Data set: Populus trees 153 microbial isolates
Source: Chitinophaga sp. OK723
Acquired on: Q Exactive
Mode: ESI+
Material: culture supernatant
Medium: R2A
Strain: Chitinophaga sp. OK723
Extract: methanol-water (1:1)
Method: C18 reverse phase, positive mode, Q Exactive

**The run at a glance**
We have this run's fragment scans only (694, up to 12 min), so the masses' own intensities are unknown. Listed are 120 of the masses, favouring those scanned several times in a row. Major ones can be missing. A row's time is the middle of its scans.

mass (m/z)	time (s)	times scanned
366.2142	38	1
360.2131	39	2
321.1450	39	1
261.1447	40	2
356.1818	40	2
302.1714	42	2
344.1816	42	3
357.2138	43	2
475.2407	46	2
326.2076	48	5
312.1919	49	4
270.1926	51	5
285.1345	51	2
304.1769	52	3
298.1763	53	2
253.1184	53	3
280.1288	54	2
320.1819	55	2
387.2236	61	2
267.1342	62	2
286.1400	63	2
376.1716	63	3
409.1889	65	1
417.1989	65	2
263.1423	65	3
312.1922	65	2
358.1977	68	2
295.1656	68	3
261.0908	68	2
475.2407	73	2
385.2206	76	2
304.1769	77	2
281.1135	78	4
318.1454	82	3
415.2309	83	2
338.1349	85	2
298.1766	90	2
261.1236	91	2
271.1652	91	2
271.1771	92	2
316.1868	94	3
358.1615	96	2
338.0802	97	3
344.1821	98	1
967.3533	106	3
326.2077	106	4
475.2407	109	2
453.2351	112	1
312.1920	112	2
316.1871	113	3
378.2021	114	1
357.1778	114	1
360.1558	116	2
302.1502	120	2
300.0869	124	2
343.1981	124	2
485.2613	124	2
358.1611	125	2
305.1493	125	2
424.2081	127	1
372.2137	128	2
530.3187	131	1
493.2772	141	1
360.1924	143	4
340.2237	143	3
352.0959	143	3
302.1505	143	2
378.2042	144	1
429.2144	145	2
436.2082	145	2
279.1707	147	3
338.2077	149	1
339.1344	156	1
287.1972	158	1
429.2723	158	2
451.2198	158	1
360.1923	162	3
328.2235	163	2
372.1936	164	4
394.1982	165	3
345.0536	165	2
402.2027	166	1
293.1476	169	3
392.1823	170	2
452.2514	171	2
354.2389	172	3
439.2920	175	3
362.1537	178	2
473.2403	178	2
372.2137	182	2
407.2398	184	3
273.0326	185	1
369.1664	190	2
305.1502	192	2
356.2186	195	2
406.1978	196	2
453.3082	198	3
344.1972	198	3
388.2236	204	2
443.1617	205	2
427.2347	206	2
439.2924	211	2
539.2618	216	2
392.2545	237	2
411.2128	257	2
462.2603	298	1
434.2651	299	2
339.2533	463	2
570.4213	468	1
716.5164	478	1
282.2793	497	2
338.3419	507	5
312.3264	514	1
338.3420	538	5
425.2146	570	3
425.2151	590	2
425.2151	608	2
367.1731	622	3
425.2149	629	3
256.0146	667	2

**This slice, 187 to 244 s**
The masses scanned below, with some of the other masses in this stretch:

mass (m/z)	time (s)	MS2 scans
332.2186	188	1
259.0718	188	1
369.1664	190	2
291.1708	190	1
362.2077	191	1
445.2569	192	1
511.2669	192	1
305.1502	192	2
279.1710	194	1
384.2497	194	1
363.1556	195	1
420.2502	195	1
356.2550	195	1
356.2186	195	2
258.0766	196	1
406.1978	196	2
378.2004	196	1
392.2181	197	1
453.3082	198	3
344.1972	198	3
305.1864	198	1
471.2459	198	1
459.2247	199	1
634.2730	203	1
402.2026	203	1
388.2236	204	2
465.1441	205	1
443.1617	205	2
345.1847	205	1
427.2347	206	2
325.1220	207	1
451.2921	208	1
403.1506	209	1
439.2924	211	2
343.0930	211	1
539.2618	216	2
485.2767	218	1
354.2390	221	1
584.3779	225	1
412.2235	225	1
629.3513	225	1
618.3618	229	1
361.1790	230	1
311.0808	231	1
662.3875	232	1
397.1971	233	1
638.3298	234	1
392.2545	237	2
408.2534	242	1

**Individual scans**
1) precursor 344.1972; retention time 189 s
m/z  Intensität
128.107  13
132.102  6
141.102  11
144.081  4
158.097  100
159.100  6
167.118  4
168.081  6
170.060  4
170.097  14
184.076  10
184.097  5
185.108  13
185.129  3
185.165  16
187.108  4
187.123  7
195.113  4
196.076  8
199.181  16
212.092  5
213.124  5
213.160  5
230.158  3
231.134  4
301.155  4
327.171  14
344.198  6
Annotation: Ion C19H26N3O3+, likely [M+H]+ of C19H25N3O3; structure open. Estimated probability 0.96.
Annotated peaks: m/z 344.198 C19H26N3O3+ precursor | m/z 327.171 C19H23N2O3+ (loss of NH3) | m/z 301.155 C17H21N2O3+ (loss of C2H5N) | m/z 213.160 C11H21N2O2+ (loss of C8H5NO) | m/z 213.124 C10H17N2O3+ (loss of C9H9N) | m/z 196.076 C13H10NO+ (loss of C6H16N2O2) | m/z 187.123 C12H15N2+ (loss of C7H11NO3) | m/z 187.108 C8H15N2O3+ (loss of C11H11N) | m/z 185.165 C10H21N2O+ (loss of C9H5NO2) | m/z 185.108 C12H13N2+ (loss of C7H13NO3) | m/z 184.097 C9H14NO3+ (loss of C10H12N2) | m/z 184.076 C12H10NO+ (loss of C7H16N2O2) | m/z 170.097 C12H12N+ (loss of C7H14N2O3) | m/z 168.081 C12H10N+ (loss of C7H16N2O3) | m/z 158.097 C11H12N+ (loss of C8H14N2O3) | m/z 141.102 C7H13N2O+ | m/z 132.102 C6H14NO2+ | m/z 128.107 C7H14NO+

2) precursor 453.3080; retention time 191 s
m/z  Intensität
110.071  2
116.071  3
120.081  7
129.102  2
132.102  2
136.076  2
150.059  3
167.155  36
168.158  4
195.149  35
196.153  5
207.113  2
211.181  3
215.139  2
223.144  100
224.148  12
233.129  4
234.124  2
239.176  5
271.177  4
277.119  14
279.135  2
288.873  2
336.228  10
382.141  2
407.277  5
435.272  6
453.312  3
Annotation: Ion C23H41N4O5+, likely [M+H]+ of C23H40N4O5; structure open. Estimated probability 0.70.
Annotated peaks: m/z 453.312 C23H41N4O5+ precursor | m/z 336.228 C18H30N3O3+ (loss of C5H11NO2) | m/z 239.176 C13H23N2O2+ | m/z 223.144 C12H19N2O2+ | m/z 195.149 C11H19N2O+ | m/z 167.155 C10H19N2+ | m/z 120.081 C8H10N+

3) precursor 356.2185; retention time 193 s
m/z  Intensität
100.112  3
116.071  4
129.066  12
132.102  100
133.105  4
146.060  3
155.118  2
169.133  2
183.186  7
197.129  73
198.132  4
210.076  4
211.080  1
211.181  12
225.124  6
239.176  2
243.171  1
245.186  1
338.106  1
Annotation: Ion C17H30N3O5+, likely [M+H]+ of C17H29N3O5; structure open. Estimated probability 0.91.
Annotated peaks: m/z 225.124 C11H17N2O3+ (loss of C6H13NO2) | m/z 211.181 C12H23N2O+ (loss of C5H7NO4) | m/z 210.076 C10H12NO4+ (loss of C7H18N2O) | m/z 197.129 C10H17N2O2+ (loss of C7H13NO3) | m/z 183.186 C11H23N2+ (loss of C6H7NO5) | m/z 132.102 C6H14NO2+ | m/z 129.066 C5H9N2O2+

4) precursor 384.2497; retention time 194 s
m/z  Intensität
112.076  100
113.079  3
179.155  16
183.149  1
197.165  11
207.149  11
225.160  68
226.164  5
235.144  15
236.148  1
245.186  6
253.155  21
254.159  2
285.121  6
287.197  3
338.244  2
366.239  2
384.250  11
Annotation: Ion C19H34N3O5+, likely [M+H]+ of C19H33N3O5; structure open. Estimated probability 0.99.
Annotated peaks: m/z 384.250 C19H34N3O5+ precursor | m/z 253.155 C13H21N2O3+ (loss of C6H13NO2) | m/z 245.186 C12H25N2O3+ (loss of C7H9NO2) | m/z 235.144 C13H19N2O2+ (loss of C6H15NO3) | m/z 225.160 C12H21N2O2+ (loss of C7H13NO3) | m/z 207.149 C12H19N2O+ (loss of C7H15NO4) | m/z 197.165 C11H21N2O+ (loss of C8H13NO4) | m/z 179.155 C11H19N2+ | m/z 112.076 C6H10NO+

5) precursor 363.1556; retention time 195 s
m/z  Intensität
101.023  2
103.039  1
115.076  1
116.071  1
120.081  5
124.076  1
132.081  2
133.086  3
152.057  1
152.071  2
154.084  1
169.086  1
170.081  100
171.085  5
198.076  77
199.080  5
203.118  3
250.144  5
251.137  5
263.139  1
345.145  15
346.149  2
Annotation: Ion C18H23N2O6+, likely [M+H]+ of C18H22N2O6; structure open. Estimated probability 0.99.
Annotated peaks: m/z 345.145 C18H21N2O5+ (loss of H2O) | m/z 250.144 C14H20NO3+ (loss of C4H3NO3) | m/z 198.076 C9H12NO4+ (loss of C9H11NO2) | m/z 170.081 C8H12NO3+ (loss of C10H11NO3) | m/z 120.081 C8H10N+
Structure candidates for C18H22N2O6 [M+H]+, most likely first: O=C(O)CCC(=O)N1CCCC1C(=O)NC(Cc1ccccc1)C(=O)O (in silico) 0.19 | none of these 0.81

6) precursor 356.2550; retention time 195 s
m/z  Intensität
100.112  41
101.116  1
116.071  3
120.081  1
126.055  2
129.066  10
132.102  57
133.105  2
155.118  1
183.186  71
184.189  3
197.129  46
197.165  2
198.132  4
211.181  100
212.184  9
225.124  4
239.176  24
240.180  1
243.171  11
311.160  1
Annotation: Tentative composition C18H34N3O4+. Estimated probability 0.64.
Annotated peaks: m/z 243.171 C12H23N2O3+ (loss of C6H11NO) | m/z 239.176 C13H23N2O2+ (loss of C5H11NO2) | m/z 211.181 C12H23N2O+ (loss of C6H11NO3) | m/z 197.129 C10H17N2O2+ (loss of C8H17NO2) | m/z 183.186 C11H23N2+ (loss of C7H11NO4) | m/z 132.102 C6H14NO2+ | m/z 129.066 C5H9N2O2+ | m/z 100.112 C6H14N+

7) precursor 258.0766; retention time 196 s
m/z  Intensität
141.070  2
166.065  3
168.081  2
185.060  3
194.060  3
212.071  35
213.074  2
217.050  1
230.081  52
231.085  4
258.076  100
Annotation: Ion C14H12NO4+, likely [M+H]+ of C14H11NO4; structure open. Estimated probability 1.00.
Annotated peaks: m/z 258.076 C14H12NO4+ precursor | m/z 230.081 C13H12NO3+ (loss of CO) | m/z 212.071 C13H10NO2+ (loss of CH2O2) | m/z 194.060 C13H8NO+ (loss of CH2O2 + H2O) | m/z 185.060 C12H9O2+ (loss of C2H3NO2) | m/z 166.065 C12H8N+ (loss of C2H4O4)

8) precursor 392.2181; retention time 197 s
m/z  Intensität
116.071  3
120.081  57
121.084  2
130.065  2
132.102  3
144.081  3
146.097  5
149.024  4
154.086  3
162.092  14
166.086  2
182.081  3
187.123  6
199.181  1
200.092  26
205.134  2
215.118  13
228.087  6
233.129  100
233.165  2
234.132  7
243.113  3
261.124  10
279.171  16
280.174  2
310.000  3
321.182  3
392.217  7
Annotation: Ion C20H30N3O5+, likely [M+H]+ of C20H29N3O5; structure open. Estimated probability 0.98.
Annotated peaks: m/z 392.217 C20H30N3O5+ precursor | m/z 279.171 C15H23N2O3+ (loss of C5H7NO2) | m/z 261.124 C14H17N2O3+ (loss of C6H13NO2) | m/z 233.129 C13H17N2O2+ (loss of C7H13NO3) | m/z 228.087 C10H14NO5+ (loss of C10H16N2) | m/z 215.118 C13H15N2O+ (loss of C7H15NO4) | m/z 200.092 C9H14NO4+ (loss of C11H16N2O) | m/z 187.123 C12H15N2+ | m/z 162.092 C10H12NO+ | m/z 146.097 C10H12N+ | m/z 120.081 C8H10N+

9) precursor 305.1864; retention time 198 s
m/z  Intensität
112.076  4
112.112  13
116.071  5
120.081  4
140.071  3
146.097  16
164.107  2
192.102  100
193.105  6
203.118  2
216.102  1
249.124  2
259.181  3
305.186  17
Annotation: Ion C17H25N2O3+, likely [M+H]+ of C17H24N2O3; structure open. Estimated probability 0.77.
Annotated peaks: m/z 305.186 C17H25N2O3+ precursor | m/z 192.102 C11H14NO2+ (loss of C6H11NO) | m/z 146.097 C10H12N+ (loss of C7H13NO3) | m/z 116.071 C5H10NO2+ (loss of C12H15NO) | m/z 112.112 C7H14N+ (loss of C10H11NO3)

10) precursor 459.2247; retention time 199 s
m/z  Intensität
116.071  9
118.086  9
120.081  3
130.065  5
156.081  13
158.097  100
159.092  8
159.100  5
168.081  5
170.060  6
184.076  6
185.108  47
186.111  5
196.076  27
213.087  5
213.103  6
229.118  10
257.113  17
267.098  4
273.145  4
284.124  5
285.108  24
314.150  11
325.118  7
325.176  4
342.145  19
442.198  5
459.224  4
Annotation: Ion C23H31N4O6+, likely [M+H]+ of C23H30N4O6; structure open. Estimated probability 1.00.
Annotated peaks: m/z 459.224 C23H31N4O6+ precursor | m/z 442.198 C23H28N3O6+ (loss of NH3) | m/z 342.145 C18H20N3O4+ (loss of C5H11NO2) | m/z 325.118 C18H17N2O4+ (loss of C5H14N2O2) | m/z 314.150 C17H20N3O3+ (loss of C6H11NO3) | m/z 285.108 C12H17N2O6+ (loss of C11H14N2) | m/z 284.124 C12H18N3O5+ (loss of C11H13NO) | m/z 257.113 C11H17N2O5+ | m/z 229.118 C10H17N2O4+ | m/z 213.103 C13H13N2O+ | m/z 213.087 C9H13N2O4+ | m/z 196.076 C13H10NO+ | m/z 185.108 C12H13N2+ | m/z 184.076 C12H10NO+ | m/z 170.060 C11H8NO+ | m/z 168.081 C12H10N+ | m/z 159.092 C10H11N2+ | m/z 158.097 C11H12N+ | m/z 156.081 C11H10N+ | m/z 130.065 C9H8N+ | m/z 118.086 C5H12NO2+ | m/z 116.071 C5H10NO2+

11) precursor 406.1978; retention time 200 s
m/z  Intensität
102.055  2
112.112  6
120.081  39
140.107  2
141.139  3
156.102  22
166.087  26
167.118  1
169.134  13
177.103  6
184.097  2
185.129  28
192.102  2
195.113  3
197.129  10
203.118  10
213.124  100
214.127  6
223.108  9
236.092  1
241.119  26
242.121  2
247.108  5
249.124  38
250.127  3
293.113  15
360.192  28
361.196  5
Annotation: Ion C20H28N3O6+, likely [M+H]+ of C20H27N3O6; structure open. Estimated probability 0.97.
Annotated peaks: m/z 360.192 C19H26N3O4+ (loss of CH2O2) | m/z 293.113 C14H17N2O5+ (loss of C6H11NO) | m/z 249.124 C13H17N2O3+ (loss of C7H11NO3) | m/z 247.108 C13H15N2O3+ (loss of C7H13NO3) | m/z 241.119 C11H17N2O4+ (loss of C9H11NO2) | m/z 223.108 C11H15N2O3+ (loss of C9H13NO3) | m/z 213.124 C10H17N2O3+ (loss of C10H11NO3) | m/z 203.118 C12H15N2O+ | m/z 197.129 C10H17N2O2+ | m/z 185.129 C9H17N2O2+ | m/z 177.103 C10H13N2O+ | m/z 169.134 C9H17N2O+ | m/z 166.087 C9H12NO2+ | m/z 156.102 C8H14NO2+ | m/z 120.081 C8H10N+ | m/z 112.112 C7H14N+

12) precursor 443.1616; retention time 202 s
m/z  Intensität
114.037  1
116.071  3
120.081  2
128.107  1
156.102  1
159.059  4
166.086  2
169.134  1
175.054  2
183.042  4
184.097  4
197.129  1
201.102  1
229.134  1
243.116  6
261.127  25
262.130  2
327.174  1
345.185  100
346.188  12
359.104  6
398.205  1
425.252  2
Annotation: Ion C16H32N2O8PS+, likely [M+H]+ of C16H31N2O8PS; structure open. Estimated probability 0.92.
Annotated peaks: m/z 359.104 C11H24N2O7PS+ (loss of C5H8O) | m/z 345.185 C16H29N2O4S+ (loss of H3PO4) | m/z 261.127 C11H21N2O3S+ (loss of C5H11O5P) | m/z 243.116 C11H19N2O2S+ | m/z 183.042 C5H12O5P+ | m/z 159.059 C6H11N2OS+
Structure candidates for C16H31N2O8PS [M+H]+, most likely first: CCCCC(=O)SCCNC(=O)CCNC(=O)C(O)C(C)(C)COP(=O)(O)O (in silico) 0.13 | CC(C)CC(=O)SCCNC(=O)CCNC(=O)C(O)C(C)(C)COP(=O)(O)O (in silico) 0.06 | none of these 0.81

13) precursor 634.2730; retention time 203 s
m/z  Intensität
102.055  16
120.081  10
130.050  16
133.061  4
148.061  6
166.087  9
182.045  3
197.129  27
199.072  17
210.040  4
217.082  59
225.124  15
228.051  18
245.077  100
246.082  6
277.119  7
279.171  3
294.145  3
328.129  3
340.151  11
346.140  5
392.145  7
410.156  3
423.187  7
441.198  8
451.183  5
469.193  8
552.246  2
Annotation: Ion C29H40N5O11+, likely [M+H]+ of C29H39N5O11; structure open. Estimated probability 0.99.
Annotated peaks: m/z 469.193 C20H29N4O9+ (loss of C9H11NO2) | m/z 451.183 C20H27N4O8+ (loss of C9H13NO3) | m/z 441.198 C19H29N4O8+ (loss of C10H11NO3) | m/z 392.145 C18H22N3O7+ | m/z 346.140 C17H20N3O5+ | m/z 340.151 C15H22N3O6+ | m/z 277.119 C14H17N2O4+ | m/z 245.077 C9H13N2O6+ | m/z 228.051 C9H10NO6+ | m/z 225.124 C11H17N2O3+ | m/z 217.082 C8H13N2O5+ | m/z 210.040 C9H8NO5+ | m/z 199.072 C8H11N2O4+ | m/z 197.129 C10H17N2O2+ | m/z 166.087 C9H12NO2+ | m/z 148.061 C5H10NO4+ | m/z 130.050 C5H8NO3+ | m/z 120.081 C8H10N+ | m/z 102.055 C4H8NO2+

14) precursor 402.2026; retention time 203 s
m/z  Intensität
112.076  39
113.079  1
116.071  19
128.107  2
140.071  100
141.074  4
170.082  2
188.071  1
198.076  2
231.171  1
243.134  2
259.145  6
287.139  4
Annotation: Ion C21H28N3O5+, likely [M+H]+ of C21H27N3O5; structure open. Estimated probability 1.00.
Annotated peaks: m/z 287.139 C16H19N2O3+ (loss of C5H9NO2) | m/z 259.145 C15H19N2O2+ (loss of C6H9NO3) | m/z 140.071 C7H10NO2+ | m/z 116.071 C5H10NO2+ | m/z 112.076 C6H10NO+
Structure candidates for C21H27N3O5 [M+H]+, most likely first: CC(=O)N1CCCC1C(=O)NC(Cc1ccccc1)C(=O)N1CCCC1C(=O)O (in silico) 0.20 | none of these 0.80

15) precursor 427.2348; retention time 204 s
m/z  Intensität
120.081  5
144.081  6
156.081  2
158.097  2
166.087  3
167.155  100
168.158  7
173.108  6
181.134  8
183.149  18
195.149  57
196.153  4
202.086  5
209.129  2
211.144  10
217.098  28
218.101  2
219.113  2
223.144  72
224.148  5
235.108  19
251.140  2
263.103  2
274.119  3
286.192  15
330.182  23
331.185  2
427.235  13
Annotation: Tentative composition C23H31N4O4+. Estimated probability 0.65.
Annotated peaks: m/z 427.235 C23H31N4O4+ precursor | m/z 330.182 C18H24N3O3+ (loss of C5H7NO) | m/z 286.192 C17H24N3O+ (loss of C6H7NO3) | m/z 235.108 C12H15N2O3+ (loss of C11H16N2O) | m/z 223.144 C12H19N2O2+ | m/z 217.098 C12H13N2O2+ | m/z 211.144 C11H19N2O2+ | m/z 202.086 C12H12NO2+ | m/z 195.149 C11H19N2O+ | m/z 183.149 C10H19N2O+ | m/z 181.134 C10H17N2O+ | m/z 173.108 C11H13N2+ | m/z 167.155 C10H19N2+ | m/z 144.081 C10H10N+ | m/z 120.081 C8H10N+

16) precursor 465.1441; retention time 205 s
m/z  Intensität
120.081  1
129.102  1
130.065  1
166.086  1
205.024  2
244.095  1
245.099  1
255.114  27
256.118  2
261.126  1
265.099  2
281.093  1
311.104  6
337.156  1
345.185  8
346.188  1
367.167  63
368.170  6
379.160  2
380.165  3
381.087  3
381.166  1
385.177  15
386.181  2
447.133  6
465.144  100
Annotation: Elutes with scan 12, and together they fit one molecule, C16H31N2O8PS, as [M+H]+ there and [M+Na]+ here. The ion is then C16H31N2NaO8PS+.
Annotated peaks: m/z 465.144 C16H31N2NaO8PS+ precursor | m/z 447.133 C16H29N2NaO7PS+ (loss of H2O) | m/z 385.177 C16H30N2NaO5S+ (loss of HPO3) | m/z 367.167 C16H28N2NaO4S+ (loss of H3PO4)

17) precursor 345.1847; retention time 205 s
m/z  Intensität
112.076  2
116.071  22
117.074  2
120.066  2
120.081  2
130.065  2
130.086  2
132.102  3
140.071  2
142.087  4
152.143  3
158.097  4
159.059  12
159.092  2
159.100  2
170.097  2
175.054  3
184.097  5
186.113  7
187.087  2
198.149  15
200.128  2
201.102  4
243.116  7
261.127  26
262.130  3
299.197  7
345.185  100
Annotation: Tentative composition C16H29N2O4S+. Estimated probability 0.60.
Annotated peaks: m/z 345.185 C16H29N2O4S+ precursor | m/z 299.197 C15H27N2O4+ (loss of CH2S) | m/z 261.127 C11H21N2O3S+ (loss of C5H8O) | m/z 243.116 C11H19N2O2S+ (loss of C5H10O2) | m/z 200.128 C10H18NO3+ (loss of C6H11NOS) | m/z 198.149 C11H20NO2+ (loss of C5H9NO2S) | m/z 187.087 C11H11N2O+ | m/z 186.113 C9H16NO3+ (loss of C7H13NOS) | m/z 184.097 C9H14NO3+ (loss of C7H15NOS) | m/z 170.097 C12H12N+ | m/z 159.092 C10H11N2+ | m/z 159.059 C6H11N2OS+ (loss of C10H18O3) | m/z 158.097 C11H12N+ | m/z 152.143 C10H18N+ (loss of C6H11NO4S) | m/z 142.087 C7H12NO2+ | m/z 140.071 C7H10NO2+ | m/z 132.102 C6H14NO2+ | m/z 130.086 C6H12NO2+ | m/z 130.065 C9H8N+ | m/z 120.081 C8H10N+ | m/z 120.066 C4H10NO3+ | m/z 116.071 C5H10NO2+ | m/z 112.076 C6H10NO+

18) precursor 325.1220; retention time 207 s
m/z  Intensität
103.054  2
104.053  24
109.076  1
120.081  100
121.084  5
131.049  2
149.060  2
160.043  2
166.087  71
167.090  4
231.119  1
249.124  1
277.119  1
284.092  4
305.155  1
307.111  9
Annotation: Likely N-formylmethionylphenylalanine, CSCCC(NC=O)C(=O)NC(Cc1ccccc1)C(=O)O or a close isomer (C15H20N2O4S, [M+H]+). Estimated probability 0.75.
Annotated peaks: m/z 307.111 C15H19N2O3S+ (loss of H2O) | m/z 166.087 C9H12NO2+ (loss of C6H9NO2S) | m/z 120.081 C8H10N+ | m/z 104.053 C4H10NS+

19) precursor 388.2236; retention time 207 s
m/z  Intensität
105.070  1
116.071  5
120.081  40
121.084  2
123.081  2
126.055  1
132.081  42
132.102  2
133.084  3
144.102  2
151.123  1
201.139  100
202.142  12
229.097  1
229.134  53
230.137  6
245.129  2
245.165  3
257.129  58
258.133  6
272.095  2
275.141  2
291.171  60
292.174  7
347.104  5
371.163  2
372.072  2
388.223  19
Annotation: Ion C21H30N3O4+, likely [M+H]+ of C21H29N3O4; structure open. Estimated probability 0.87.
Annotated peaks: m/z 388.223 C21H30N3O4+ precursor | m/z 291.171 C16H23N2O3+ (loss of C5H7NO) | m/z 257.129 C15H17N2O2+ (loss of C6H13NO2) | m/z 229.134 C14H17N2O+ (loss of C7H13NO3) | m/z 201.139 C13H17N2+ (loss of C8H13NO4) | m/z 132.081 C9H10N+ | m/z 120.081 C8H10N+ | m/z 116.071 C5H10NO2+

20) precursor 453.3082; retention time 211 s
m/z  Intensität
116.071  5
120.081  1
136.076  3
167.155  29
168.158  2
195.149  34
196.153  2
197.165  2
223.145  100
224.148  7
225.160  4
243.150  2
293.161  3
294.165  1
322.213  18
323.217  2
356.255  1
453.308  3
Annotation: Ion C23H41N4O5+, likely [M+H]+ of C23H40N4O5; structure open. Estimated probability 0.71.
Annotated peaks: m/z 453.308 C23H41N4O5+ precursor | m/z 322.213 C17H28N3O3+ (loss of C6H13NO2) | m/z 223.145 C12H19N2O2+ | m/z 195.149 C11H19N2O+ | m/z 167.155 C10H19N2+ | m/z 116.071 C5H10NO2+

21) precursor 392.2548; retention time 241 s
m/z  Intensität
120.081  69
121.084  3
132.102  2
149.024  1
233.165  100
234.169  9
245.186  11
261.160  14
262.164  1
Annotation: [M+H]+ of C21H33N3O4; a weak lead is Phe-Leu-Leu, CC(C)CC(NC(=O)C(CC(C)C)NC(=O)C(N)Cc1ccccc1)C(=O)O or something close to it. Estimated probability 0.53.
Annotated peaks: m/z 261.160 C15H21N2O2+ (loss of C6H13NO2) | m/z 245.186 C12H25N2O3+ (loss of C9H9NO) | m/z 233.165 C14H21N2O+ (loss of C7H13NO3) | m/z 120.081 C8H10N+
Structure candidates for C21H33N3O4 [M+H]+, most likely first: Phe-Leu-Leu, CC(C)CC(NC(=O)C(CC(C)C)NC(=O)C(N)Cc1ccccc1)C(=O)O 0.34 | Phe-Leu-Ile, CCC(C)C(NC(=O)C(CC(C)C)NC(=O)C(N)Cc1ccccc1)C(=O)O 0.14 | Phe-Ile-Leu, CCC(C)C(NC(=O)C(N)Cc1ccccc1)C(=O)NC(CC(C)C)C(=O)O 0.08 | Phe-Ile-Ile, CCC(C)C(NC(=O)C(NC(=O)C(N)Cc1ccccc1)C(C)CC)C(=O)O 0.05 | none of these 0.39

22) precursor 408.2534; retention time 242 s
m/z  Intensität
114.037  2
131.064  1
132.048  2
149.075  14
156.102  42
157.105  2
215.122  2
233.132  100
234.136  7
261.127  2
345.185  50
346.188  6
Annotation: Tentative formulas, best first: C26H34NO3+ 0.85. If right, neutral C26H33NO3, [M+H]+. Assuming C26H34NO3+: assigned ions: 345.185 C24H25O2+, 233.132 C18H17+, 156.102 C8H14NO2+.

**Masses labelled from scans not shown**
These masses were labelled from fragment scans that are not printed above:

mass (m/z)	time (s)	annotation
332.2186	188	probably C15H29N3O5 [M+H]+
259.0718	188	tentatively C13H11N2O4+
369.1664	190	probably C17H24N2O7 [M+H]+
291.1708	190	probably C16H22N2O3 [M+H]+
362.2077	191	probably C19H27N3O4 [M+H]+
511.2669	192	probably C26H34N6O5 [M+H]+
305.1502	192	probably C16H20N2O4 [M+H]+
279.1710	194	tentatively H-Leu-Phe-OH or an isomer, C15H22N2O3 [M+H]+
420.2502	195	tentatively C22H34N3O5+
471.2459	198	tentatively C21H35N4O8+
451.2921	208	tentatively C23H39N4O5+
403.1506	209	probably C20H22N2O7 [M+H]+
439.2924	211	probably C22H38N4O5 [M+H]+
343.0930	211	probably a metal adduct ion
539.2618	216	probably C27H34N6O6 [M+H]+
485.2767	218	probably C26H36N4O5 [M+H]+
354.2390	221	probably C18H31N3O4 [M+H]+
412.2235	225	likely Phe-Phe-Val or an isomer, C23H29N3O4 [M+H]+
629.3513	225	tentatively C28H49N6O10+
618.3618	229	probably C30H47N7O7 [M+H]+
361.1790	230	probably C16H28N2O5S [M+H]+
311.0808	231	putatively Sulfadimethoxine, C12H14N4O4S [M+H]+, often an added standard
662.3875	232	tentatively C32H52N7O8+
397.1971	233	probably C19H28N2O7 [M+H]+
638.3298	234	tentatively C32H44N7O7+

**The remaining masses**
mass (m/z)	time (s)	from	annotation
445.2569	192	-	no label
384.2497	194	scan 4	probably C19H33N3O5 [M+H]+
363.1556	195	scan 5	probably C18H22N2O6 [M+H]+
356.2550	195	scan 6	tentatively C18H34N3O4+
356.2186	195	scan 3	probably C17H29N3O5 [M+H]+
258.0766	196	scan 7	probably C14H11NO4 [M+H]+
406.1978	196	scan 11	probably C20H27N3O6 [M+H]+
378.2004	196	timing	probably [M+Na]+ of the molecule that gives 356.2186 (C17H29N3O5)
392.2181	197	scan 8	probably C20H29N3O5 [M+H]+
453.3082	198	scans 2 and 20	probably C23H40N4O5 [M+H]+
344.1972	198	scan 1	probably C19H25N3O3 [M+H]+
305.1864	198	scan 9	probably C17H24N2O3 [M+H]+
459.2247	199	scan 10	probably C23H30N4O6 [M+H]+
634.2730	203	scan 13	probably C29H39N5O11 [M+H]+
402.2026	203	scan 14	probably C21H27N3O5 [M+H]+
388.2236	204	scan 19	probably C21H29N3O4 [M+H]+
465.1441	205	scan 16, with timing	probably [M+Na]+ of the molecule that gives 443.1617 (C16H31N2O8PS)
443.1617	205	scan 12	probably C16H31N2O8PS [M+H]+
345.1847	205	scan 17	tentatively C16H29N2O4S+
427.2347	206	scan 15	tentatively C23H31N4O4+
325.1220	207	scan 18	likely N-formylmethionylphenylalanine or an isomer, C15H20N2O4S [M+H]+
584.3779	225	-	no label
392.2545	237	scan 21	tentatively Phe-Leu-Leu or an isomer, C21H33N3O4 [M+H]+
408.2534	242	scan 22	no label

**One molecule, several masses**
- At 195 s, 2 masses probably come from one molecule, C17H29N3O5: 356.2186 [M+H]+ and 378.2004 [M+Na]+.
- At 205 s, 2 masses probably come from one molecule, C16H31N2O8PS: 443.1617 [M+H]+ and 465.1441 [M+Na]+.